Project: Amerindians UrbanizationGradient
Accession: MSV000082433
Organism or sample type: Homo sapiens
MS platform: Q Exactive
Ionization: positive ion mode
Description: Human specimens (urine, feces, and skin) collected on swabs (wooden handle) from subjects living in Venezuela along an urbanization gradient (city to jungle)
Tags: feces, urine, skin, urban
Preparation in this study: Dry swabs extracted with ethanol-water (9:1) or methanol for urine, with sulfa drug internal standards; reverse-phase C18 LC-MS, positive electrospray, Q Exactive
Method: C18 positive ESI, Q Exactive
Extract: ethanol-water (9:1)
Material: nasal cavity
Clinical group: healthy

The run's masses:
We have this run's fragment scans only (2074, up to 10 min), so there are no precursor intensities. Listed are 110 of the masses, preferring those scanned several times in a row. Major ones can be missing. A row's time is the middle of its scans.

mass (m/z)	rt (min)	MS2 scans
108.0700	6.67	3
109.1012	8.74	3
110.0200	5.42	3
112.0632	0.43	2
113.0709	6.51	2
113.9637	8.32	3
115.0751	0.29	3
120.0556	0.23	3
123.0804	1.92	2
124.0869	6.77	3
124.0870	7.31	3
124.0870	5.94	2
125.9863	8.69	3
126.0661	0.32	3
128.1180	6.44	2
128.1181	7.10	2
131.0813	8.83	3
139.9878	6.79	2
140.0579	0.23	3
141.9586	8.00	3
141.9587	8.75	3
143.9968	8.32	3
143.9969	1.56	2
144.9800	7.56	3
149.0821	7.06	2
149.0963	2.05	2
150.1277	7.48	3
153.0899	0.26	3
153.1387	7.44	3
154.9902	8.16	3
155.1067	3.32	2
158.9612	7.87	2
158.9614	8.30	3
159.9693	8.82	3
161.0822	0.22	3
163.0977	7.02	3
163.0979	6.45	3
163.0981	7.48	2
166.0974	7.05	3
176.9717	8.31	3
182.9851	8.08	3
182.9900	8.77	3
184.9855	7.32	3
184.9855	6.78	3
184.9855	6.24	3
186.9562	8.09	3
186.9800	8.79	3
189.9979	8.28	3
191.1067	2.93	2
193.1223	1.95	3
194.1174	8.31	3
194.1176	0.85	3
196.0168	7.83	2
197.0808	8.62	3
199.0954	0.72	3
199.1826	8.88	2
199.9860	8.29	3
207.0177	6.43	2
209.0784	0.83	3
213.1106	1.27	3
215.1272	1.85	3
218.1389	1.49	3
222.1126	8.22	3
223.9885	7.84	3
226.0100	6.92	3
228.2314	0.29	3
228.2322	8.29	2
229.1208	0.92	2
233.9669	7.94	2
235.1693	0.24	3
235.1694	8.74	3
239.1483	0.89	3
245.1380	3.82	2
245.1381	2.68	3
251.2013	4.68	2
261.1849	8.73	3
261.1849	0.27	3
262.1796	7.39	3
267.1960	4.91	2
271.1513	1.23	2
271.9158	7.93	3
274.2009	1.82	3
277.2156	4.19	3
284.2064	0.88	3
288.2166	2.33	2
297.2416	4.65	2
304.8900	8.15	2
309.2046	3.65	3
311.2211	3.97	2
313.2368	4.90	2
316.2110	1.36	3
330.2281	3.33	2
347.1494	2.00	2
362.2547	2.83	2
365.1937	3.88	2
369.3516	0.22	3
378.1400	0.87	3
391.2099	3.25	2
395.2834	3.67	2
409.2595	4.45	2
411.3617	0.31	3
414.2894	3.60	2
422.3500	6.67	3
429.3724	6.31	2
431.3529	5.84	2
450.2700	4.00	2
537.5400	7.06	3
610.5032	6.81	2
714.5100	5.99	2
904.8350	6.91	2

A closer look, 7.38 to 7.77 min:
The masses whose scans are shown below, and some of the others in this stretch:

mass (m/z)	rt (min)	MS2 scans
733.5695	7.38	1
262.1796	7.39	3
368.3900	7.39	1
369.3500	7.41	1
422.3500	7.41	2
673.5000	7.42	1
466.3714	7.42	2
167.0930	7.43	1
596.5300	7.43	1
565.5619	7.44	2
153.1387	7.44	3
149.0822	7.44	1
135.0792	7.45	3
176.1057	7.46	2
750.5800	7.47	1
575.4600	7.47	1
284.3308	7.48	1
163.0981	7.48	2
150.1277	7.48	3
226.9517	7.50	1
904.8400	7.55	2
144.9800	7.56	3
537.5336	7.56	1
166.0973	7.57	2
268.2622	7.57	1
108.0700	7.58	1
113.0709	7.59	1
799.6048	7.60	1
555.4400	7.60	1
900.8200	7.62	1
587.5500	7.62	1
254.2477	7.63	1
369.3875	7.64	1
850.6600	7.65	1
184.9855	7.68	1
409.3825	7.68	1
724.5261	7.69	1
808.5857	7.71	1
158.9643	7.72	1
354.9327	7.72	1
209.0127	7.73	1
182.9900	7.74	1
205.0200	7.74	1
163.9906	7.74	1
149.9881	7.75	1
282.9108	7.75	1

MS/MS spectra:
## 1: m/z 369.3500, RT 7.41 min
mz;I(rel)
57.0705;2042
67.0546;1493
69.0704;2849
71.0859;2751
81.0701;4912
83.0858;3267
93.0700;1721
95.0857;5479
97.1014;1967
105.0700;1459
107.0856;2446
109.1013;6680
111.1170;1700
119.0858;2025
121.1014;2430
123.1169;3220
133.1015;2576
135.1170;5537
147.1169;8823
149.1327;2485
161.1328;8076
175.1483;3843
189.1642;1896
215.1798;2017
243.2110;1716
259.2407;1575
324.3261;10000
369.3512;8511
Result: Ion formula C27H45+; adduct and structure open. Likely class: Steroids and steroid derivatives.
Structure candidates, most likely first: 0.29 Cholesterol, CC(C)CCCC(C)C1CCC2C3CC=C4CC(O)CCC4(C)C3CCC12C as [M+H-H2O]+; 0.10 5-beta-cholestan-3-beta,6-beta-diol, CC(C)CCCC(C)C1CCC2C3CC(O)C4CC(O)CCC4(C)C3CCC12C as [M+H-2H2O]+; 0.05 CC(C)CCCC(C)C1CCC2C3CCC4CC(O)CC(O)C4(C)C3CCC12C as [M+H-2H2O]+; 0.04 5beta-cholestane-3alpha,7alpha-diol, CC(C)CCCC(C)C1CCC2C3C(O)CC4CC(O)CCC4(C)C3CCC12C as [M+H-2H2O]+; 0.03 5alpha-Hydroxycholesterol, CC(C)CCCC(C)C1CCC2C3CCC4(O)CC(O)CCC4(C)C3CCC12C as [M+H-2H2O]+; 0.49 not listed
Peak assignments: m/z 369.3512 C27H45+ precursor; m/z 243.2110 C18H27+; m/z 215.1798 C16H23+; m/z 189.1642 C14H21+; m/z 175.1483 C13H19+; m/z 161.1328 C12H17+; m/z 149.1327 C11H17+; m/z 147.1169 C11H15+; m/z 135.1170 C10H15+; m/z 123.1169 C9H15+; m/z 119.0858 C9H11+; m/z 111.1170 C8H15+; m/z 109.1013 C8H13+; m/z 107.0856 C8H11+; m/z 105.0700 C8H9+; m/z 97.1014 C7H13+; m/z 95.0857 C7H11+; m/z 93.0700 C7H9+; m/z 83.0858 C6H11+; m/z 81.0701 C6H9+; m/z 71.0859 C5H11+; m/z 69.0704 C5H9+; m/z 67.0546 C5H7+; m/z 57.0705 C4H9+

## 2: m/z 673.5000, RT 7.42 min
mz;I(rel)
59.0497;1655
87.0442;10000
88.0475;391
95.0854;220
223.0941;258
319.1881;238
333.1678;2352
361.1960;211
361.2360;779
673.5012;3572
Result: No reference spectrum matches. Formula candidates: C39H70NaO7+, score 0.16. Fragments with one fitting formula: 87.0442 C4H7O2+, 59.0497 C3H7O+.

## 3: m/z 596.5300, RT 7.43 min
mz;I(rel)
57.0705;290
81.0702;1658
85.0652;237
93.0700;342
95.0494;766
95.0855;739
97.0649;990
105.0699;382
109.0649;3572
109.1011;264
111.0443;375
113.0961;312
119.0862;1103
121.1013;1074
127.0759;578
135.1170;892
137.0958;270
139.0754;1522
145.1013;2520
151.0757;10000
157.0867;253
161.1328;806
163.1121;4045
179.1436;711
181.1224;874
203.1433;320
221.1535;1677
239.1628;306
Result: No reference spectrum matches. No formula scored well. Fragments with one fitting formula: 163.1121 C11H15O+, 161.1328 C12H17+, 145.1013 C11H13+, 135.1170 C10H15+, 127.0759 C7H11O2+, 119.0862 C9H11+, 109.0649 C7H9O+, 95.0855 C7H11+, 95.0494 C6H7O+, 81.0702 C6H9+.

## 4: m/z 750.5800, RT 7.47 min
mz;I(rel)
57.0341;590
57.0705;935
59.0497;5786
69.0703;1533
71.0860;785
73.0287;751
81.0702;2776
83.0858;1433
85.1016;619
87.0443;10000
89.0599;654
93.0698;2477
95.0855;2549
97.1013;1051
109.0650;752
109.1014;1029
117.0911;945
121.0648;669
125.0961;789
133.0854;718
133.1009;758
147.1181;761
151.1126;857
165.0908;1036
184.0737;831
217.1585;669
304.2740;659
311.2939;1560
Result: Tentative composition C44H81NO6P+. Another ion of the same compound would help confirm this.
Peak assignments: m/z 311.2939 C20H39O2+; m/z 217.1585 C15H21O+; m/z 184.0737 C5H15NO4P+; m/z 165.0908 C10H13O2+; m/z 151.1126 C10H15O+; m/z 121.0648 C8H9O+; m/z 117.0911 C6H13O2+; m/z 109.1014 C8H13+; m/z 109.0650 C7H9O+; m/z 97.1013 C7H13+; m/z 95.0855 C7H11+; m/z 93.0698 C7H9+; m/z 87.0443 C4H7O2+; m/z 85.1016 C6H13+; m/z 83.0858 C6H11+; m/z 81.0702 C6H9+; m/z 73.0287 C3H5O2+; m/z 71.0860 C5H11+; m/z 69.0703 C5H9+; m/z 59.0497 C3H7O+; m/z 57.0705 C4H9+; m/z 57.0341 C3H5O+

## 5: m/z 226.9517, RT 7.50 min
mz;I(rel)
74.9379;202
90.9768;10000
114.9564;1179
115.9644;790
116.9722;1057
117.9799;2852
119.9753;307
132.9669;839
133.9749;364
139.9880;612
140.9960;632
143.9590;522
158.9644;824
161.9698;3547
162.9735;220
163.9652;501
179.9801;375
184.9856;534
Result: Likely salt cluster ion.

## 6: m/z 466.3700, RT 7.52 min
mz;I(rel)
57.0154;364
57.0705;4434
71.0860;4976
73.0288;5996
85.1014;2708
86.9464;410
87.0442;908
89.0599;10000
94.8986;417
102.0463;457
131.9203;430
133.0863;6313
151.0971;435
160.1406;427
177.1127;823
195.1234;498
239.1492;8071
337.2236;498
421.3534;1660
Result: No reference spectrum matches. No formula scored well. Fragments with one fitting formula: 89.0599 C4H9O2+, 87.0442 C4H7O2+, 85.1014 C6H13+, 73.0288 C3H5O2+, 71.0860 C5H11+, 57.0705 C4H9+. Commonly read as 89.0599 (polyethylene glycol unit), though other structures fit.

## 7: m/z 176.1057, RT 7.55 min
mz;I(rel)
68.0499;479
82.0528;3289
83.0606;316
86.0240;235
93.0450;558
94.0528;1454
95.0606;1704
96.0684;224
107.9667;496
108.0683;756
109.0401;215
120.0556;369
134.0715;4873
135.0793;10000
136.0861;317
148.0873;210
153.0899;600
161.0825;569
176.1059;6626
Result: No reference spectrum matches. No formula scored well.

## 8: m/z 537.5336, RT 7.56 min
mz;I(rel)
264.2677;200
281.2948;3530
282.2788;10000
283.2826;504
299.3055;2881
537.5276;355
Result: Tentatively N-[2-(hexadecanoylamino)ethyl]hexadecanamide, CCCCCCCCCCCCCCCC(=O)NCCNC(=O)CCCCCCCCCCCCCCC or a related isomer (C34H68N2O2, [M+H]+).
Peak assignments: m/z 299.3055 C18H39N2O+; m/z 282.2788 C18H36NO+; m/z 281.2948 C18H37N2+

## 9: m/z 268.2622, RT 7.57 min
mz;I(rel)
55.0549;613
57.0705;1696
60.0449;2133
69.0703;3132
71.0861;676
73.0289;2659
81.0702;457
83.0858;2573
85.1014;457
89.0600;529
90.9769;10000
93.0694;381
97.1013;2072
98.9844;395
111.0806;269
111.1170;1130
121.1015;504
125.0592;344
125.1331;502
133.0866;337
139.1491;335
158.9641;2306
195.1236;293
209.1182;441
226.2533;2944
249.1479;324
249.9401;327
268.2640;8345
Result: Tentative composition C17H34NO+.
Structure candidates for C17H33NO [M+H]+, most likely first: 0.37 N-[(E)-pentadec-2-enyl]acetamide, CCCCCCCCCCCCC=CCNC(C)=O; 0.63 not listed
Peak assignments: m/z 268.2640 C17H34NO+ precursor; m/z 226.2533 C15H32N+ (C2H2O lost); m/z 125.1331 C9H17+; m/z 111.1170 C8H15+; m/z 97.1013 C7H13+; m/z 85.1014 C6H13+; m/z 83.0858 C6H11+; m/z 81.0702 C6H9+; m/z 71.0861 C5H11+; m/z 69.0703 C5H9+; m/z 60.0449 C2H6NO+; m/z 57.0705 C4H9+; m/z 55.0549 C4H7+

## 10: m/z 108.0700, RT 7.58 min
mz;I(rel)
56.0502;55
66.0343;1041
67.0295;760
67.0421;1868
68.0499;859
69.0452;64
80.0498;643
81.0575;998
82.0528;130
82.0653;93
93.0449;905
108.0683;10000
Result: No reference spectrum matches. No formula scored well. Fragments with one fitting formula: 93.0449 C5H5N2+, 80.0498 C5H6N+, 68.0499 C4H6N+, 67.0295 C3H3N2+, 66.0343 C4H4N+.

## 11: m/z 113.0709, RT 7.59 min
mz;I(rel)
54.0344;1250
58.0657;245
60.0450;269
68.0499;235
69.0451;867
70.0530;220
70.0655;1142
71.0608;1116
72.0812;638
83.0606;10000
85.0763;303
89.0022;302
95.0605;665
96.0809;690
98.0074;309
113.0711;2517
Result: Likely formula C5H8N2O ([M+H]+, ion C5H9N2O+).
Peak assignments: m/z 113.0711 C5H9N2O+ precursor; m/z 95.0605 C5H7N2+ (H2O lost); m/z 83.0606 C4H7N2+ (CH2O lost); m/z 71.0608 C3H7N2+ (C2H2O lost); m/z 70.0655 C4H8N+ (HNCO lost); m/z 69.0451 C3H5N2+ (C2H4O lost); m/z 54.0344 C3H4N+ (C2H5NO lost)

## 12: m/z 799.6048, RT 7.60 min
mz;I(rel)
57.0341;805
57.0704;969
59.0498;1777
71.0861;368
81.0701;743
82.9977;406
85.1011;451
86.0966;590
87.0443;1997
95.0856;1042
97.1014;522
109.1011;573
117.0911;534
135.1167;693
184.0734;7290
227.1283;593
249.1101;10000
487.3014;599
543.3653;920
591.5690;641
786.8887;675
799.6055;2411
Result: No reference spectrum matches. No formula scored well. Fragments with one fitting formula: 135.1167 C10H15+, 109.1011 C8H13+, 97.1014 C7H13+, 95.0856 C7H11+, 87.0443 C4H7O2+, 86.0966 C5H12N+, 81.0701 C6H9+, 59.0498 C3H7O+, 57.0704 C4H9+, 57.0341 C3H5O+.

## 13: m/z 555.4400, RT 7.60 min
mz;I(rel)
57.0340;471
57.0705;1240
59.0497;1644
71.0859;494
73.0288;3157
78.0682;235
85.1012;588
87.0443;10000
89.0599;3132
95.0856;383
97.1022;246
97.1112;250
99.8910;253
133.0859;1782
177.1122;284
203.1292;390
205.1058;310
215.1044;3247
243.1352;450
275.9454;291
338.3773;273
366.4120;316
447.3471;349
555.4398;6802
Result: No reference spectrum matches. No formula scored well. Fragments with one fitting formula: 89.0599 C4H9O2+, 87.0443 C4H7O2+, 85.1012 C6H13+, 73.0288 C3H5O2+, 59.0497 C3H7O+, 57.0705 C4H9+. Commonly read as 89.0599 (polyethylene glycol unit), though other structures fit.

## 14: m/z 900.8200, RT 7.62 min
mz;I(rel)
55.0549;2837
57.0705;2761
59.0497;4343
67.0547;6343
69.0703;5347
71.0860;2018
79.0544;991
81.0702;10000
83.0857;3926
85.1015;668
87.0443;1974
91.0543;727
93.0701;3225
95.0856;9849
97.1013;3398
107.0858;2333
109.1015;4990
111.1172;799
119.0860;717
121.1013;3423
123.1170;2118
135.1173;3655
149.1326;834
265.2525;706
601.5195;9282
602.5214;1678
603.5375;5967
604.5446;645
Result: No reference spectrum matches. No formula scored well. Fragments with one fitting formula: 149.1326 C11H17+, 135.1173 C10H15+, 123.1170 C9H15+, 119.0860 C9H11+, 111.1172 C8H15+, 109.1015 C8H13+, 107.0858 C8H11+, 97.1013 C7H13+, 95.0856 C7H11+, 93.0701 C7H9+, 91.0543 C7H7+, 87.0443 C4H7O2+, 85.1015 C6H13+, 83.0857 C6H11+, 81.0702 C6H9+, 79.0544 C6H7+, 71.0860 C5H11+, 69.0703 C5H9+, 67.0547 C5H7+, 59.0497 C3H7O+, 57.0705 C4H9+, 55.0549 C4H7+.

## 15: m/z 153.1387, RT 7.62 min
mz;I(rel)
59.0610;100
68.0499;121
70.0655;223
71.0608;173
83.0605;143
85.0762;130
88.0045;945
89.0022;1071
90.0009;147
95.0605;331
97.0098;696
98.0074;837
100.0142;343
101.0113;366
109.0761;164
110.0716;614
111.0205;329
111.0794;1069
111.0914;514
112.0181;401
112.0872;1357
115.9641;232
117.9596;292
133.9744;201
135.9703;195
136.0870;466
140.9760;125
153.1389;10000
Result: Ion formula C9H17N2+; adduct and structure open. This scan alone may not settle the call.

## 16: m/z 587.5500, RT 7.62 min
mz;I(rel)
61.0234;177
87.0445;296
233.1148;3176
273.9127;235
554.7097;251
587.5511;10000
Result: Ion formula C36H72N2NaO2+; adduct and structure open. Another ion of the same compound would help confirm this.

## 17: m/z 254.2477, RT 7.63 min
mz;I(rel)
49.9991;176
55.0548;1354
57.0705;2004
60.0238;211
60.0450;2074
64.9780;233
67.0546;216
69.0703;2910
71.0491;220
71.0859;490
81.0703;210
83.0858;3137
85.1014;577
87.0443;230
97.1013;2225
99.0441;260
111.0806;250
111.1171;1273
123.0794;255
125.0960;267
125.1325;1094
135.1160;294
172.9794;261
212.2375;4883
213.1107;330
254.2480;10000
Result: Likely formula C16H31NO ([M+H]+, ion C16H32NO+).
Peak assignments: m/z 254.2480 C16H32NO+ precursor; m/z 212.2375 C14H30N+ (C2H2O lost); m/z 135.1160 C10H15+; m/z 125.1325 C9H17+; m/z 111.1171 C8H15+; m/z 111.0806 C7H11O+; m/z 97.1013 C7H13+; m/z 85.1014 C6H13+; m/z 83.0858 C6H11+; m/z 81.0703 C6H9+; m/z 71.0859 C5H11+; m/z 71.0491 C4H7O+; m/z 69.0703 C5H9+; m/z 67.0546 C5H7+; m/z 60.0450 C2H6NO+; m/z 57.0705 C4H9+; m/z 55.0548 C4H7+

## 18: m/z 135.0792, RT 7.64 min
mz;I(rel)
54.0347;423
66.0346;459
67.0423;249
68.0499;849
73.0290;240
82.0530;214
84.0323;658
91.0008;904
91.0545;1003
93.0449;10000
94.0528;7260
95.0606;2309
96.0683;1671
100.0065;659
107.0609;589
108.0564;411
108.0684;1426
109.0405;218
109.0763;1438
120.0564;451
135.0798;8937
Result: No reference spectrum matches. No formula scored well. Mass differences fit HCN to 108.0684. Fragments with one fitting formula: 107.0609 C6H7N2+, 95.0606 C5H7N2+, 93.0449 C5H5N2+, 91.0545 C7H7+, 68.0499 C4H6N+.

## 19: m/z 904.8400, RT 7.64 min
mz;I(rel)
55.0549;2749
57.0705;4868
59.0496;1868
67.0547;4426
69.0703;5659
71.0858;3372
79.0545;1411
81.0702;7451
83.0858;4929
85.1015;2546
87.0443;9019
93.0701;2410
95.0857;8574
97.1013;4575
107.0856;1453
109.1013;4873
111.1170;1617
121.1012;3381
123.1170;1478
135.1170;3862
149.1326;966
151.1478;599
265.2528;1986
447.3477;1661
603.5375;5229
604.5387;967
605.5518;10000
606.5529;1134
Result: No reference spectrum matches. No formula scored well. Fragments with one fitting formula: 151.1478 C11H19+, 149.1326 C11H17+, 135.1170 C10H15+, 123.1170 C9H15+, 111.1170 C8H15+, 109.1013 C8H13+, 107.0856 C8H11+, 97.1013 C7H13+, 95.0857 C7H11+, 93.0701 C7H9+, 87.0443 C4H7O2+, 85.1015 C6H13+, 83.0858 C6H11+, 81.0702 C6H9+, 79.0545 C6H7+, 71.0858 C5H11+, 69.0703 C5H9+, 67.0547 C5H7+, 59.0496 C3H7O+, 57.0705 C4H9+, 55.0549 C4H7+.

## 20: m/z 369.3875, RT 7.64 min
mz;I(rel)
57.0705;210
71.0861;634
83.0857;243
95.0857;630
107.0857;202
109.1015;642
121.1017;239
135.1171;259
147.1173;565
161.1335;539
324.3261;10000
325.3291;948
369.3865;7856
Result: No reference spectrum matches. No formula scored well. Fragments with one fitting formula: 161.1335 C12H17+, 147.1173 C11H15+, 109.1015 C8H13+, 95.0857 C7H11+, 71.0861 C5H11+.

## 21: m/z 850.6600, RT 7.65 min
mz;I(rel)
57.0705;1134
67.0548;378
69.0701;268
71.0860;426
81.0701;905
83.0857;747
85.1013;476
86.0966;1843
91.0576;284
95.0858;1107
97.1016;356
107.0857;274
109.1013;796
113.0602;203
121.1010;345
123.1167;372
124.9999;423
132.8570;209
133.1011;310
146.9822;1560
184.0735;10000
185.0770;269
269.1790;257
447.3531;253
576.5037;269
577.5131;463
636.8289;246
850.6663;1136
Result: Tentative composition C48H94NNaO7P+.
Peak assignments: m/z 850.6663 C48H94NNaO7P+ precursor; m/z 146.9822 C2H5NaO4P+; m/z 109.1013 C8H13+; m/z 95.0858 C7H11+; m/z 86.0966 C5H12N+; m/z 85.1013 C6H13+; m/z 83.0857 C6H11+; m/z 81.0701 C6H9+; m/z 71.0860 C5H11+; m/z 57.0705 C4H9+

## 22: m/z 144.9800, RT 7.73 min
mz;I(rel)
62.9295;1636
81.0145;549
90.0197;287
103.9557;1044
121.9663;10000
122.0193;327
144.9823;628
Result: Likely inorganic or metal-containing ion. This scan alone may not settle the call.

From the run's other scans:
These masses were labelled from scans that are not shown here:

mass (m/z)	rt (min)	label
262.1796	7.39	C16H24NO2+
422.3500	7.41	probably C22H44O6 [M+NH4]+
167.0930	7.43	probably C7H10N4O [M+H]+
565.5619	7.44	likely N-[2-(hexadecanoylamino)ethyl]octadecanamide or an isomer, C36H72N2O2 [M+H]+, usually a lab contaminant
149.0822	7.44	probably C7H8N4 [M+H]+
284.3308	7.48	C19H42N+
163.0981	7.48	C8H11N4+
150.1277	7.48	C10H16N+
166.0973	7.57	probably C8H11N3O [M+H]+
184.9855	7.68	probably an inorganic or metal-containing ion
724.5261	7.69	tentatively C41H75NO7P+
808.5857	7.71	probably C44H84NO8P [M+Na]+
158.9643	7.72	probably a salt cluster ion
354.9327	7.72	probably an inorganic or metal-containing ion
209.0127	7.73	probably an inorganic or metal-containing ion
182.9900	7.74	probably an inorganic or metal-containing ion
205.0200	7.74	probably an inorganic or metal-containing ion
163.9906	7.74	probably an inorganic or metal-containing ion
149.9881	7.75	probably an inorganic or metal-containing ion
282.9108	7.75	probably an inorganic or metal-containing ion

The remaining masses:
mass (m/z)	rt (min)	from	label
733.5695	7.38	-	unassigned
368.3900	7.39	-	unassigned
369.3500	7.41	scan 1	C27H45+
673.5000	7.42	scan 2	unassigned
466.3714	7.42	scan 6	unassigned
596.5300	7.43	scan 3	unassigned
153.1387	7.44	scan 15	probably C9H17N2+
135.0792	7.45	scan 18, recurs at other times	unassigned (perhaps background, or a peak's tail)
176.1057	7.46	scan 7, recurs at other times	unassigned (perhaps background, or a peak's tail)
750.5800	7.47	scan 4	tentatively C44H81NO6P+
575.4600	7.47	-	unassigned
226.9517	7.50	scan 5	probably a salt cluster ion
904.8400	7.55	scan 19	unassigned
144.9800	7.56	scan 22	probably an inorganic or metal-containing ion
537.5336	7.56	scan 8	tentatively N-[2-(hexadecanoylamino)ethyl]hexadecanamide or an isomer, C34H68N2O2 [M+H]+, usually a lab contaminant
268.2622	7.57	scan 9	tentatively C17H34NO+
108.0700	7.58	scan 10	unassigned
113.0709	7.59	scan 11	probably C5H8N2O [M+H]+
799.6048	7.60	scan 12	unassigned
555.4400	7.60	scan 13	unassigned
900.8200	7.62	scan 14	unassigned
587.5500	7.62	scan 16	probably C36H72N2NaO2+
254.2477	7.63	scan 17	probably C16H31NO [M+H]+
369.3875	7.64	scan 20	unassigned
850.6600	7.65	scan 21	tentatively C48H94NNaO7P+
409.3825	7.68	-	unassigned